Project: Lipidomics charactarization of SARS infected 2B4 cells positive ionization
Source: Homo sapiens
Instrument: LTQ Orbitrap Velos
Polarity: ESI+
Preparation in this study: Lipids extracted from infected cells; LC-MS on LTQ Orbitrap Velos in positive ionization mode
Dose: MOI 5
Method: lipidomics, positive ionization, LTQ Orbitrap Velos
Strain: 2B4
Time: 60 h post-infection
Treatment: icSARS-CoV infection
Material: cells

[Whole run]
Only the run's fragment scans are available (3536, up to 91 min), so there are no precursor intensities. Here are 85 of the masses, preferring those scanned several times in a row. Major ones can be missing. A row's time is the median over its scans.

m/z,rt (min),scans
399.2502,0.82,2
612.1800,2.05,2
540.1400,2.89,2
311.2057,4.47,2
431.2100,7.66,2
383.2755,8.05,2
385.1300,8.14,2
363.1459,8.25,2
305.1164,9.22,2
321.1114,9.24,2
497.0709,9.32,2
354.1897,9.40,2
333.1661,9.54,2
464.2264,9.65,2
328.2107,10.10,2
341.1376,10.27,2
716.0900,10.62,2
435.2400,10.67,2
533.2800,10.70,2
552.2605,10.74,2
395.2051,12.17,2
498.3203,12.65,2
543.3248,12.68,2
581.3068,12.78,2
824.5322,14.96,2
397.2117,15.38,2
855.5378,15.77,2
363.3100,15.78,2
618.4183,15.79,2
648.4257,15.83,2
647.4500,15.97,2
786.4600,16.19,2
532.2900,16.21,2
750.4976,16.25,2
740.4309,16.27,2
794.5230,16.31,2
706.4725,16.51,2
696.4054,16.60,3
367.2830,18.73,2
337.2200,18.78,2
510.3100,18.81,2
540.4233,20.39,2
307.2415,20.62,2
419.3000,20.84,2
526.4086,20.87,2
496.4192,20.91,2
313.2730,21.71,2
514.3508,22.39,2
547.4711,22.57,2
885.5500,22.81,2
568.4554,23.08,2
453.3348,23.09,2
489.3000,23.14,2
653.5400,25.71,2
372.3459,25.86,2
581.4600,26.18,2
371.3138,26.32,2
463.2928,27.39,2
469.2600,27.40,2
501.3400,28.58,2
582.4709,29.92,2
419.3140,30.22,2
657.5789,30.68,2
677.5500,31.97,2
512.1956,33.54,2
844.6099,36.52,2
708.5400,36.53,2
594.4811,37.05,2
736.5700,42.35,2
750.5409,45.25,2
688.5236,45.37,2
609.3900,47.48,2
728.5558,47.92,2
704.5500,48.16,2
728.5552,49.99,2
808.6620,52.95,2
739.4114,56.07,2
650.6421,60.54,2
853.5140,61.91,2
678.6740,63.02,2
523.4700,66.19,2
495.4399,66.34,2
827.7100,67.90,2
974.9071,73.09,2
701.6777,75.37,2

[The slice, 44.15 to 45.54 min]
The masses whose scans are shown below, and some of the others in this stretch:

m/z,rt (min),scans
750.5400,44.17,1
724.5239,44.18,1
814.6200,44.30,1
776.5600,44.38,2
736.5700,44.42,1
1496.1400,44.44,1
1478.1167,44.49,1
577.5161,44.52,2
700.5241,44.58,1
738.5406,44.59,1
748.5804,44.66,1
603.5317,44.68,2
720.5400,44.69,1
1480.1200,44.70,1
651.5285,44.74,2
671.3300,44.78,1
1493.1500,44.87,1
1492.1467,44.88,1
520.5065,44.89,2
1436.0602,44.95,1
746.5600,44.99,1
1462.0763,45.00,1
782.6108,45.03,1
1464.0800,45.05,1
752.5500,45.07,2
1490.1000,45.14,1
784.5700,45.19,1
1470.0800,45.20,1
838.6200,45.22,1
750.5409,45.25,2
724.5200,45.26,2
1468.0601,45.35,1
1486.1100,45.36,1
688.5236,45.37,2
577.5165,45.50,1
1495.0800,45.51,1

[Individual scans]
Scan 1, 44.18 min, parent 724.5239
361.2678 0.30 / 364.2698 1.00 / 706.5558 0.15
Best ion formula, uncertain: C41H75NO7P+.

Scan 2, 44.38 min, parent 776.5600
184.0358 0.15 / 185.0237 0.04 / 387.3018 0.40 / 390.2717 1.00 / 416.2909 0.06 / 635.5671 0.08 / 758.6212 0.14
Composition C45H79NO7P+; not identified further. This scan alone may not settle the call.

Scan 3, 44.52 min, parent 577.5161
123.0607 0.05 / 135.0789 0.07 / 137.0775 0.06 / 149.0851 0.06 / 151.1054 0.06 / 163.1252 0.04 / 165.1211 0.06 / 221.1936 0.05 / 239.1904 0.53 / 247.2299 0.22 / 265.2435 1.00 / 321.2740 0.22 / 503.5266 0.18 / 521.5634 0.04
Composition C37H69O4+; not identified further. This scan alone may not settle the call. Some main peaks are unassigned, so the spectrum may be mixed.

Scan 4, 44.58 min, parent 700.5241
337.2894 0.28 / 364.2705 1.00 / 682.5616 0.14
Composition C39H75NO7P+; not identified further. This scan alone may not settle the call.

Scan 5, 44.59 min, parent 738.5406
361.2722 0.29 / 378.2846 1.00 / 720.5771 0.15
Best ion formula, uncertain: C42H77NO7P+. This scan alone may not settle the call.

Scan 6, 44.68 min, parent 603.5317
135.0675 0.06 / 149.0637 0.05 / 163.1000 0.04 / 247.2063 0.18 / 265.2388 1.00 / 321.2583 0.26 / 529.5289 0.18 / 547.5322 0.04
Composition C39H71O4+; not identified further. This scan alone may not settle the call.

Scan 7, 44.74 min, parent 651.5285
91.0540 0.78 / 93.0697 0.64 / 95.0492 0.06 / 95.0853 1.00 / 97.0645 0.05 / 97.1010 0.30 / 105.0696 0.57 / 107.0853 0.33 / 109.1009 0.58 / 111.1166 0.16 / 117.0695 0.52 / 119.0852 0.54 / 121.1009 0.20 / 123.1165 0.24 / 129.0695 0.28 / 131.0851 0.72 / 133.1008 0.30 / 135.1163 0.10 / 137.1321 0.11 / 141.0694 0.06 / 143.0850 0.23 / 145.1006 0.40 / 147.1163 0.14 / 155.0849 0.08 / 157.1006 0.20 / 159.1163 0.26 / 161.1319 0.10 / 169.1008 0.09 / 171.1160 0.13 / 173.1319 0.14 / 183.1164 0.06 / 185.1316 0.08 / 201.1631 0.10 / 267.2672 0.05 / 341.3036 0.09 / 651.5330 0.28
Likely formula C43H72O5 ([M+H-H2O]+, ion C43H71O4+). Likely class: Glycerolipids.
Peaks: 651.5330 C43H71O4+ (precursor); 341.3036 C21H41O3+; 267.2672 C18H35O+; 201.1631 C15H21+; 185.1316 C14H17+; 183.1164 C14H15+; 173.1319 C13H17+; 171.1160 C13H15+; 169.1008 C13H13+; 161.1319 C12H17+; 159.1163 C12H15+; 157.1006 C12H13+; 155.0849 C12H11+; 147.1163 C11H15+; 145.1006 C11H13+; 143.0850 C11H11+; 141.0694 C11H9+; 137.1321 C10H17+; 135.1163 C10H15+; 133.1008 C10H13+; 131.0851 C10H11+; 129.0695 C10H9+; 123.1165 C9H15+; 121.1009 C9H13+; 119.0852 C9H11+; 117.0695 C9H9+; 111.1166 C8H15+; 109.1009 C8H13+; 107.0853 C8H11+; 105.0696 C8H9+; 97.1010 C7H13+; 97.0645 C6H9O+; 95.0853 C7H11+; 95.0492 C6H7O+; 93.0697 C7H9+; 91.0540 C7H7+

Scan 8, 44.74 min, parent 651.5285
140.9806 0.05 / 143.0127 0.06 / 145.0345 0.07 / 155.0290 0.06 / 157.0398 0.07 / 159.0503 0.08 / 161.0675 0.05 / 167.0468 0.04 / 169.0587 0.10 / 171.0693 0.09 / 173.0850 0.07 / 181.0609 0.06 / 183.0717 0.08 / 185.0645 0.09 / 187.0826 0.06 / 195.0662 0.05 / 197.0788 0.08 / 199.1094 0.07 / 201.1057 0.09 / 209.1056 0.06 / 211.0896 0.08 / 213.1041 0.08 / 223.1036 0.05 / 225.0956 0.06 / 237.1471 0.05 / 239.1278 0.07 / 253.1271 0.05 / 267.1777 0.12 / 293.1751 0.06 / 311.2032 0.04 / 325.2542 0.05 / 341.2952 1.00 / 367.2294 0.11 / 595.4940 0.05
Composition C43H71O4+; not identified further. This scan alone may not settle the call. Some main peaks are unassigned, so the spectrum may be mixed.

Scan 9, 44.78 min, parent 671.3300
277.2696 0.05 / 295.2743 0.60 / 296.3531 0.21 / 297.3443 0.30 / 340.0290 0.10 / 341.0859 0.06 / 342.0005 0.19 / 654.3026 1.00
Tentative formulas, best first: C37H46F3N2O6+ 0.13. Losses from the precursor: NH3 to 654.3026.

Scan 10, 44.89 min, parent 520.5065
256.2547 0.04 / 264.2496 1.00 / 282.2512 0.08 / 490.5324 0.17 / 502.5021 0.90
Composition C34H66NO2+; not identified further. This scan alone may not settle the call. Some main peaks are unassigned, so the spectrum may be mixed.

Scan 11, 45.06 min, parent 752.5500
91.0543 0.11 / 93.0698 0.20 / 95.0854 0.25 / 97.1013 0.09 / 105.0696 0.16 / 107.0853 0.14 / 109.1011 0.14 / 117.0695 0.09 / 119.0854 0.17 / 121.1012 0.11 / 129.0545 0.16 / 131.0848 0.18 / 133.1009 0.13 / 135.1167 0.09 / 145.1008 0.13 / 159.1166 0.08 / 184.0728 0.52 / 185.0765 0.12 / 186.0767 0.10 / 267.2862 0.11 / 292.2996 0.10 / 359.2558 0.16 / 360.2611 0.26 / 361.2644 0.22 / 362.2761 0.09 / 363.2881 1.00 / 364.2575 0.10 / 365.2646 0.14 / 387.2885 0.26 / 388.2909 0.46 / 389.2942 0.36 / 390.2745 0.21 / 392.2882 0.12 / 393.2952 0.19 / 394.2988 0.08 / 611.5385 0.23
Best ion formula, uncertain: C43H77NO7P+. What was isolated is the M+2 isotope of that ion.

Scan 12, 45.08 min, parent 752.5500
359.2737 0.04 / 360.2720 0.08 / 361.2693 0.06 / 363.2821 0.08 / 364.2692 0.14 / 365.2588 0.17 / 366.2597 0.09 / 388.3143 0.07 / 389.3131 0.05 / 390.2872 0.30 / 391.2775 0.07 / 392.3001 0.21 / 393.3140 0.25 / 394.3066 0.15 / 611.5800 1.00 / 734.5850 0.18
Best ion formula, uncertain: C43H77NO7P+. What was isolated is the M+2 isotope of that ion.

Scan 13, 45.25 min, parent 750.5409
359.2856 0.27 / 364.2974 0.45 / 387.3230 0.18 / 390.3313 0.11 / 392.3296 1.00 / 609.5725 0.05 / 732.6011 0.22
Best ion formula, uncertain: C43H77NO7P+.
Peaks: 387.3230 C26H43O2+

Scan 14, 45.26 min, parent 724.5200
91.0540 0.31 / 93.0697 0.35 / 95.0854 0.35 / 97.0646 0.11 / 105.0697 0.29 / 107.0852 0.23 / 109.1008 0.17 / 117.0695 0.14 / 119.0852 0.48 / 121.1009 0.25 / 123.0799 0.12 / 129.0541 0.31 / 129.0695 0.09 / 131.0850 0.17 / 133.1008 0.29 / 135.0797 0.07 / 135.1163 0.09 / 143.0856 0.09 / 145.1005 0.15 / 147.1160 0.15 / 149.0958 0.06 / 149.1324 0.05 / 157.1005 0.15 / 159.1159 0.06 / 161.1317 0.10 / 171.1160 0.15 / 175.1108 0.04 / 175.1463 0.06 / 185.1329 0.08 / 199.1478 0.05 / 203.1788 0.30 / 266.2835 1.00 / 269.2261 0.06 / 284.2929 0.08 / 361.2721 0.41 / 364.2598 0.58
Composition C41H75NO7P+; not identified further. Likely class: Glycerophospholipids.
Peaks: 364.2598 C18H39NO4P+; 361.2721 C23H37O3+; 284.2929 C18H38NO+; 269.2261 C20H29+; 266.2835 C18H36N+; 203.1788 C15H23+; 199.1478 C15H19+; 185.1329 C14H17+; 175.1108 C12H15O+; 171.1160 C13H15+; 161.1317 C12H17+; 159.1159 C12H15+; 157.1005 C12H13+; 149.1324 C11H17+; 149.0958 C10H13O+; 147.1160 C11H15+; 145.1005 C11H13+; 143.0856 C11H11+; 135.1163 C10H15+; 135.0797 C9H11O+; 133.1008 C10H13+; 131.0850 C10H11+; 129.0695 C10H9+; 129.0541 C6H9O3+; 123.0799 C8H11O+; 121.1009 C9H13+; 119.0852 C9H11+; 117.0695 C9H9+; 109.1008 C8H13+; 107.0852 C8H11+; 105.0697 C8H9+; 97.0646 C6H9O+; 95.0854 C7H11+; 93.0697 C7H9+; 91.0540 C7H7+

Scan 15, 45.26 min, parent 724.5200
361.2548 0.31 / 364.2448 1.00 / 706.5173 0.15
Best ion formula, uncertain: C41H75NO7P+. This scan alone may not settle the call.

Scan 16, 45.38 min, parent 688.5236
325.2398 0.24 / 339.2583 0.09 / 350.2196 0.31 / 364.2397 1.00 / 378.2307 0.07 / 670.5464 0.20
Likely formula C38H74NO7P ([M+H]+, ion C38H75NO7P+). Likely class: Glycerophospholipids. This scan alone may not settle the call.
Peaks: 325.2398 C22H31NO+•

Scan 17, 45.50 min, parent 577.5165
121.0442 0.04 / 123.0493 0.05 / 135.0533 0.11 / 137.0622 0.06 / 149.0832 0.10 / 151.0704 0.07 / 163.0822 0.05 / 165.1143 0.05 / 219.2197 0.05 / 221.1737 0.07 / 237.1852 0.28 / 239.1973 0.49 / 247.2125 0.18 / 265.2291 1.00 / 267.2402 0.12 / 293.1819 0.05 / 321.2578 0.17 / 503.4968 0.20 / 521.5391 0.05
Best ion formula, uncertain: C37H69O4+. This scan alone may not settle the call.

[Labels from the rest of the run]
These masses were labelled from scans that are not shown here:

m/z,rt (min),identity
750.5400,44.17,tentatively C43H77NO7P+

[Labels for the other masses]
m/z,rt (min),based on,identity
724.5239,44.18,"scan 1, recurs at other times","tentatively C41H75NO7P+ (perhaps background, or a peak's tail)"
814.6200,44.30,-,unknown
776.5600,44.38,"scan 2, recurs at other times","probably C45H79NO7P+ (perhaps background, or a peak's tail)"
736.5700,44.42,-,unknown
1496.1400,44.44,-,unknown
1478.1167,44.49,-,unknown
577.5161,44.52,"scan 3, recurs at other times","probably C37H69O4+ (the spectrum may be mixed) (perhaps background, or a peak's tail)"
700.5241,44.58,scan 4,probably C39H75NO7P+
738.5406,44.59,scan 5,tentatively C42H77NO7P+
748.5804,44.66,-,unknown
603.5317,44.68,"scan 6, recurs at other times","probably C39H71O4+ (perhaps background, or a peak's tail)"
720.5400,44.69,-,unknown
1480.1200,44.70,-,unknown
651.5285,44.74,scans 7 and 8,probably C43H72O5 [M+H-H2O]+
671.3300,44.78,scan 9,unknown
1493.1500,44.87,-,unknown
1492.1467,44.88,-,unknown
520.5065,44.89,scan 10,probably C34H66NO2+ (the spectrum may be mixed)
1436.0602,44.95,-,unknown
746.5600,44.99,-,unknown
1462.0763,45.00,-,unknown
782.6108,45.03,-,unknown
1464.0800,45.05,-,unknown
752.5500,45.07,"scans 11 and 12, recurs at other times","perhaps an isotope peak of C43H77NO7P+ (perhaps background, or a peak's tail)"
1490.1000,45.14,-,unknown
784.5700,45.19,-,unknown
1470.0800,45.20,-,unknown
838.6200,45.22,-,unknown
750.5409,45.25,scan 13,tentatively C43H77NO7P+
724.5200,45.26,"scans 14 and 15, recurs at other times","C41H75NO7P+ (perhaps background, or a peak's tail)"
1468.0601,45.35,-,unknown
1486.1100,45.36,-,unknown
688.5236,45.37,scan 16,probably C38H74NO7P [M+H]+
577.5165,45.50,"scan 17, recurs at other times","tentatively C37H69O4+ (perhaps background, or a peak's tail)"
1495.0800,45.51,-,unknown